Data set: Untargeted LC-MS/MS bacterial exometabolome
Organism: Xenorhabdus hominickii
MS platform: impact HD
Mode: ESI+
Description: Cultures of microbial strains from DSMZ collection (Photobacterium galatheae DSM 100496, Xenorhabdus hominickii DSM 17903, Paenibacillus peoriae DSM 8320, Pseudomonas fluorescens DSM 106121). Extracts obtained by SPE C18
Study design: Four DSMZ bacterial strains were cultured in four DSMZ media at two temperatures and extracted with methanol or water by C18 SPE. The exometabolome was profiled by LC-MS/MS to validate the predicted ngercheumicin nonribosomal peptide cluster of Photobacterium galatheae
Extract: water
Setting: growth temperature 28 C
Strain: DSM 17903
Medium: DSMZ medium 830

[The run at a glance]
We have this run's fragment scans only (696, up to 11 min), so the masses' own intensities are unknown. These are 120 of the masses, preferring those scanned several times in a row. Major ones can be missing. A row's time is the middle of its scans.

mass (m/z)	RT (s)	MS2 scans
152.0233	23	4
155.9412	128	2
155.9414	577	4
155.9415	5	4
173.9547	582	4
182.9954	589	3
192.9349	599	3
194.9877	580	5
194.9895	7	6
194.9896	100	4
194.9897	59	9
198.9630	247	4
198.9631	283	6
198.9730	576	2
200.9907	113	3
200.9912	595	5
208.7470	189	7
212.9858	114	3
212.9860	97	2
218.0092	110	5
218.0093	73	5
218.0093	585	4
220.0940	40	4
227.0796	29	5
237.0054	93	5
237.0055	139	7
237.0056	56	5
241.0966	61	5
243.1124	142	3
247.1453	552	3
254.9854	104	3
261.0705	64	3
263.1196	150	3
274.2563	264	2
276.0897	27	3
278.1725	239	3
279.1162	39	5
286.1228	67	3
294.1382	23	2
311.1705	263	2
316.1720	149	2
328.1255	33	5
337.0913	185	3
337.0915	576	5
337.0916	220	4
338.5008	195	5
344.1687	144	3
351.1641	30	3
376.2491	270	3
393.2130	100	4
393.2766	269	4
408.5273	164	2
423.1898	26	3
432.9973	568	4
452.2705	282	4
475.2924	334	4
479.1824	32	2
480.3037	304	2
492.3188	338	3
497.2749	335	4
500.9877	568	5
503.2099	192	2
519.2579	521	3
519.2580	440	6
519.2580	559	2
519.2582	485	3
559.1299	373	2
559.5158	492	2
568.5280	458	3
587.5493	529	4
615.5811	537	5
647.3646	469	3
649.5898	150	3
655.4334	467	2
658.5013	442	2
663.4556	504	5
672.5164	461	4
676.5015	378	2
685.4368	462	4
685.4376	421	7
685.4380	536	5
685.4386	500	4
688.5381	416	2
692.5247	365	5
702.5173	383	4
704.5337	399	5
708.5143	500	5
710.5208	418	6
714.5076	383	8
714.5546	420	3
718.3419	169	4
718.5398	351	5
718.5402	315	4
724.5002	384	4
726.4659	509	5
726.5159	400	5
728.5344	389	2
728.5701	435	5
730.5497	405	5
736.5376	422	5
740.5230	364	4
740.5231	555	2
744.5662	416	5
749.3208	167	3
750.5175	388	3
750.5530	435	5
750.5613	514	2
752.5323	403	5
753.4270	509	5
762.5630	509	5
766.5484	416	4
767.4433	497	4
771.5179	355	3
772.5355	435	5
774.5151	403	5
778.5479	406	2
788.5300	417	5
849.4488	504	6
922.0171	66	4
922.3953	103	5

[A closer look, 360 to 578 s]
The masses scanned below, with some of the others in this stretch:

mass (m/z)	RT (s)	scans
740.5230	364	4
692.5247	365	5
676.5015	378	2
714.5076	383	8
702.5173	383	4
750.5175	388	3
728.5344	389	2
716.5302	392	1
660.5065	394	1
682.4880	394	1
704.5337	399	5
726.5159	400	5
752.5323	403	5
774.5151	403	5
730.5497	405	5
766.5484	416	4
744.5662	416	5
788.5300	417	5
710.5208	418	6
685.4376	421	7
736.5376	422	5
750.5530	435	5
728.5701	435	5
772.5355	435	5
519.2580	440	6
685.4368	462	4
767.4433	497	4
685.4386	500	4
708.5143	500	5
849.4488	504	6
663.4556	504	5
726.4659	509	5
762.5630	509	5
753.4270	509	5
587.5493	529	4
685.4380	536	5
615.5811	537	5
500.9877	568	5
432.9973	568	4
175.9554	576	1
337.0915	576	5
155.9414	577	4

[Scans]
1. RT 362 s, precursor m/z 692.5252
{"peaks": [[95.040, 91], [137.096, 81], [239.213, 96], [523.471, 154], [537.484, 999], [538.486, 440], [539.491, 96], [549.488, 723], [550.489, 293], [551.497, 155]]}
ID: Ion formula probably C37H75NO8P+. Confidence 0.74.
Peaks: 549.488 C35H65O4+ | 523.471 C33H63O4+ | 137.096 C9H13O+

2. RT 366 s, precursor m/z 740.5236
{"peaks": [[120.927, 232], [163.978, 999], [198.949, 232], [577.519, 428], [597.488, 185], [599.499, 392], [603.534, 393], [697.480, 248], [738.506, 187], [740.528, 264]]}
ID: Ion formula probably C41H75NO8P+. Confidence 0.68.
Peaks: 740.528 precursor | 697.480 C39H70O8P+ (loss of C2H5N) | 603.534 C39H71O4+ | 577.519 C37H69O4+

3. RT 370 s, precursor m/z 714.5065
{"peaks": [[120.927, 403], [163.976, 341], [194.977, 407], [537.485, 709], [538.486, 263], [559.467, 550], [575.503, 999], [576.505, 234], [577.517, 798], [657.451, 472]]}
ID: C37H74NNaO8P+; most likely C37H74NO8P as [M+Na]+. No structure assigned. This scan alone may not settle the call. Confidence 0.72.
Peaks: 657.451 C34H67NaO8P+ (loss of C3H7N) | 577.517 C35H70NaO4+ | 575.503 C35H68NaO4+
Ranked candidates for C37H74NO8P [M+Na]+: CCCCCCCCCCCCCCCC(=O)OC(COC(=O)CCCCCCCCCCCCCC)COP(=O)(O)OCCNC 0.10 | CCCCCCCCCCCCCCCC(=O)OCC(COP(=O)(O)OCCNC)OC(=O)CCCCCCCCCCCCCC 0.10 | something else 0.80

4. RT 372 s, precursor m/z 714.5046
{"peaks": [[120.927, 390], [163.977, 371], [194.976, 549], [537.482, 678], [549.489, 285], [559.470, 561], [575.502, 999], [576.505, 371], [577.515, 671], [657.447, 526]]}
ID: C37H74NNaO8P+; most likely C37H74NO8P as [M+Na]+. No structure assigned. This scan alone may not settle the call. Confidence 0.72.
Peaks: 657.447 C34H67NaO8P+ (loss of C3H7N) | 577.515 C35H70NaO4+ | 575.502 C35H68NaO4+
Ranked candidates for C37H74NO8P [M+Na]+: CCCCCCCCCCCCCCCC(=O)OC(COC(=O)CCCCCCCCCCCCCC)COP(=O)(O)OCCNC 0.10 | CCCCCCCCCCCCCCCC(=O)OCC(COP(=O)(O)OCCNC)OC(=O)CCCCCCCCCCCCCC 0.10 | something else 0.80

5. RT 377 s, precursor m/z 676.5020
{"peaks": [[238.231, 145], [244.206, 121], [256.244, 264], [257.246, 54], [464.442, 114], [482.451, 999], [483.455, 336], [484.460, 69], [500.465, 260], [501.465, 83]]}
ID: Ion formula probably C36H70NO10+. Confidence 0.61.
Peaks: 500.465 C30H62NO4+ | 244.206 C17H26N+

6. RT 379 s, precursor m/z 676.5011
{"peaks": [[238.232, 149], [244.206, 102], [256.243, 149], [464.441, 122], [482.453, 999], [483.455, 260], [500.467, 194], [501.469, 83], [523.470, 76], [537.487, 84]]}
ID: Ion formula probably C36H70NO10+. Confidence 0.61.
Peaks: 537.487 C34H65O4+ | 523.470 C33H63O4+ | 500.467 C30H62NO4+ | 482.453 C30H60NO3+ | 244.206 C17H26N+

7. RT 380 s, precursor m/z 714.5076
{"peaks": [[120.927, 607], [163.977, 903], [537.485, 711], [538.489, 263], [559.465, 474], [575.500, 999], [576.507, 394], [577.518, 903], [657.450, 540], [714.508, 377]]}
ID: C37H74NNaO8P+; most likely C37H74NO8P as [M+Na]+. No structure assigned. This scan alone may not settle the call. Confidence 0.71.
Peaks: 714.508 precursor | 657.450 C34H67NaO8P+ (loss of C3H7N) | 577.518 C35H70NaO4+ | 575.500 C35H68NaO4+
Ranked candidates for C37H74NO8P [M+Na]+: CCCCCCCCCCCCCCCC(=O)OC(COC(=O)CCCCCCCCCCCCCC)COP(=O)(O)OCCNC 0.10 | CCCCCCCCCCCCCCCC(=O)OCC(COP(=O)(O)OCCNC)OC(=O)CCCCCCCCCCCCCC 0.10 | something else 0.80

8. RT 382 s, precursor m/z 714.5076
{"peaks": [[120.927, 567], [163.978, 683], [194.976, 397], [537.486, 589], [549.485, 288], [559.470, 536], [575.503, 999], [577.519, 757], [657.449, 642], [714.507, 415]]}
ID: C37H74NNaO8P+; most likely C37H74NO8P as [M+Na]+. No structure assigned. This scan alone may not settle the call. Confidence 0.70.
Peaks: 714.507 precursor | 657.449 C34H67NaO8P+ (loss of C3H7N) | 577.519 C35H70NaO4+ | 575.503 C35H68NaO4+
Ranked candidates for C37H74NO8P [M+Na]+: CCCCCCCCCCCCCCCC(=O)OC(COC(=O)CCCCCCCCCCCCCC)COP(=O)(O)OCCNC 0.09 | CCCCCCCCCCCCCCCC(=O)OCC(COP(=O)(O)OCCNC)OC(=O)CCCCCCCCCCCCCC 0.09 | something else 0.82

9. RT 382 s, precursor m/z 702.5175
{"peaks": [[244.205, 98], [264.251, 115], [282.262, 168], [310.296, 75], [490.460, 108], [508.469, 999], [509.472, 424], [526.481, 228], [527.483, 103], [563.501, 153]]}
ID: Ion formula probably C38H72NO10+. Confidence 0.52.
Peaks: 563.501 C36H67O4+ | 526.481 C32H64NO4+ | 508.469 C32H62NO3+ | 490.460 C32H60NO2+ | 244.205 C17H26N+

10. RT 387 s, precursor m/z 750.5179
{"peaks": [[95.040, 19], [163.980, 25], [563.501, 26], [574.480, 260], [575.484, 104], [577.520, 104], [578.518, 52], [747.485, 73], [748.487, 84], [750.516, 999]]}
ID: Precursor loses C6H8O6 to 574.480. Ranked ion formulas (unconfirmed): C42H72NO10+, score 0.25.

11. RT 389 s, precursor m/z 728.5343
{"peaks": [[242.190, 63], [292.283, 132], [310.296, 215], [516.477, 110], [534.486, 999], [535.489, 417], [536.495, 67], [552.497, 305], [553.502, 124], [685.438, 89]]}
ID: A weak lead: HexCer 34:3;O4, C40H73NO10, [M+H]+. Confidence 0.51.
Peaks: 552.497 C34H66NO4+ | 534.486 C34H64NO3+ | 516.477 C34H62NO2+ | 242.190 C17H24N+

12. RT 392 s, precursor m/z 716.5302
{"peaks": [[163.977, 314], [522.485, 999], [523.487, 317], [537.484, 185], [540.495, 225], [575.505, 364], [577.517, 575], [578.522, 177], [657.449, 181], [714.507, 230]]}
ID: C39H75NO8P+; most likely C39H74NO8P as [M+H]+. No structure assigned. This scan alone may not settle the call. Confidence 0.86.
Peaks: 657.449 C36H66O8P+ (loss of C3H9N) | 577.517 C37H69O4+ | 575.505 C37H67O4+ | 522.485 C33H64NO3+

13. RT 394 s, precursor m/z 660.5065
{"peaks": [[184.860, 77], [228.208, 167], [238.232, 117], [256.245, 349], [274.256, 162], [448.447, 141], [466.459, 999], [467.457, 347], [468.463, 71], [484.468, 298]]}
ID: [M+H]+ of C36H69NO9; a weak lead is CCCCCCCCCCCCCC(=O)NC(COC1OC(C(=O)O)C(O)C(O)C1O)C(O)CCCCCCCCCCCCC or something close to it. Confidence 0.50.
Peaks: 484.468 C30H62NO3+ | 467.457 C34H59+ | 466.459 C30H60NO2+
Ranked candidates for C36H69NO9 [M+H]+: CCCCCCCCCCCCCC(=O)NC(COC1OC(C(=O)O)C(O)C(O)C1O)C(O)CCCCCCCCCCCCC 0.34 | CCCCCCCCCCCCCCCC(O)C(COC1OC(C(=O)O)C(O)C(O)C1O)NC(=O)CCCCCCCCCCC (in silico) 0.03 | something else 0.63

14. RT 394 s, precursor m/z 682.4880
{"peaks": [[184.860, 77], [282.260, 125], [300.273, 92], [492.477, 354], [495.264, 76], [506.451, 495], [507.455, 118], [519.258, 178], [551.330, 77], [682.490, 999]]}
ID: Comes out with scan 13, and the two masses fit one molecule, C36H69NO9, as [M+H]+ there and [M+Na]+ here. So this ion is probably C36H69NNaO9+.
Peaks: 682.490 precursor | 506.451 C30H61NNaO3+

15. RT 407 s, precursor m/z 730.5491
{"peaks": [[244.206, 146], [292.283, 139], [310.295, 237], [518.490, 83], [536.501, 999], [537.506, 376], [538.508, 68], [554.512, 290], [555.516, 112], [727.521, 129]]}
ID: C40H76NO10+; most likely C40H75NO10 as [M+H]+. No structure assigned. Confidence 0.83.
Peaks: 554.512 C34H68NO4+ | 536.501 C34H66NO3+ | 518.490 C34H64NO2+ | 244.206 C17H26N+

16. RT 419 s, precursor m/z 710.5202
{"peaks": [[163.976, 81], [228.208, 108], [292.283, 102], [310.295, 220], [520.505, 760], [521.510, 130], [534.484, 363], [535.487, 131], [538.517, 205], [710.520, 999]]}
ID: C38H73NNaO9+; most likely C38H73NO9 as [M+Na]+. No structure assigned. Confidence 0.87. Class: Sphingolipids. Another ion of the same compound would help confirm this.
Peaks: 710.520 precursor | 538.517 C34H68NO3+ | 534.484 C32H65NNaO3+

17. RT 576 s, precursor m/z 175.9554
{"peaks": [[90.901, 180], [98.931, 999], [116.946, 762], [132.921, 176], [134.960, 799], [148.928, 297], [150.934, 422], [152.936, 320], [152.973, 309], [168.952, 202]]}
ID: Reads as inorganic or metal-containing ion. Confidence 0.80.

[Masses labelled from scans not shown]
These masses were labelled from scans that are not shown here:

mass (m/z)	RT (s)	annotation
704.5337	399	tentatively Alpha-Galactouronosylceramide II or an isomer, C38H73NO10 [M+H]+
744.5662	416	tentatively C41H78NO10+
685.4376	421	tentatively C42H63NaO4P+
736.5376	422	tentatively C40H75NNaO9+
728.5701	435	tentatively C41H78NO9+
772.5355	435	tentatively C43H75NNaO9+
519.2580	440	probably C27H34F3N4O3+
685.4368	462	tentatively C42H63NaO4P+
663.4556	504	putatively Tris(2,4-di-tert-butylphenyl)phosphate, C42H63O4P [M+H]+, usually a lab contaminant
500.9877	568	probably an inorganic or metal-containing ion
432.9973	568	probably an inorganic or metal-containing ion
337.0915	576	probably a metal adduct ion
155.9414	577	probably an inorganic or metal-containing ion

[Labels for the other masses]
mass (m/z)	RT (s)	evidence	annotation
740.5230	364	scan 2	tentatively C41H75NO8P+
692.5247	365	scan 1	tentatively C37H75NO8P+
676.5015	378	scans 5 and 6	tentatively C36H70NO10+
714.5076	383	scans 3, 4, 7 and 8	probably C37H74NO8P [M+Na]+
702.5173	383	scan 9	tentatively C38H72NO10+
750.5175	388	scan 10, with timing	probably [M+Na]+ of the molecule that gives 728.5344 (tentatively HexCer 34:3;O4)
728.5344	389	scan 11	tentatively HexCer 34:3;O4, C40H73NO10 [M+H]+
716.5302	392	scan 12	probably C39H74NO8P [M+H]+
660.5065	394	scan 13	tentatively CCCCCCCCCCCCCC(=O)NC(COC1OC(C(=O)O)C(O)C(O)C1O)C(O)CCCCCCCCCCCCC or an isomer, C36H69NO9 [M+H]+
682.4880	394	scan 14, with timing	probably [M+Na]+ of the molecule that gives 660.5065 (C36H69NO9)
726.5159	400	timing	probably [M+Na]+ of the molecule that gives 704.5337 (tentatively Alpha-Galactouronosylceramide II or an isomer)
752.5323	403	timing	probably [M+Na]+ of the molecule that gives 730.5497 (C40H75NO10)
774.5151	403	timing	probably [M+2Na-H]+ of the molecule that gives 730.5497 (C40H75NO10)
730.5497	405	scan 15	probably C40H75NO10 [M+H]+
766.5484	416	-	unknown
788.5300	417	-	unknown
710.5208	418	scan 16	probably C38H73NO9 [M+Na]+
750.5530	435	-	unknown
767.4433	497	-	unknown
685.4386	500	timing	probably [M+Na]+ of the molecule that gives 663.4556 (putatively Tris(2,4-di-tert-butylphenyl)phosphate), usually a lab contaminant
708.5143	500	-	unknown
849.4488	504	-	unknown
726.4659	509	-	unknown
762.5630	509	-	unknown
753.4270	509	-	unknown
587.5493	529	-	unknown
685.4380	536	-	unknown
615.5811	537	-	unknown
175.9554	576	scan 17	probably an inorganic or metal-containing ion

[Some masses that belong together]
- At 389 s, 2 masses probably come from one molecule, tentatively HexCer 34:3;O4 (C40H73NO10): 728.5344 [M+H]+ and 750.5175 [M+Na]+.
- At 394 s, 2 masses probably come from one molecule, tentatively CCCCCCCCCCCCCC(=O)NC(COC1OC(C(=O)O)C(O)C(O)C1O)C(O)CCCCCCCCCCCCC or an isomer (C36H69NO9): 660.5065 [M+H]+ and 682.4880 [M+Na]+.
- At 399 s, 2 masses probably come from one molecule, tentatively Alpha-Galactouronosylceramide II or an isomer (C38H73NO10): 704.5337 [M+H]+ and 726.5159 [M+Na]+.
- At 405 s, 3 masses probably come from one molecule, C40H75NO10: 730.5497 [M+H]+, 752.5323 [M+Na]+ and 774.5151 [M+2Na-H]+.
- At 504 s, 2 masses probably come from one molecule, putatively Tris(2,4-di-tert-butylphenyl)phosphate (C42H63O4P), usually a lab contaminant: 663.4556 [M+H]+ and 685.4386 [M+Na]+.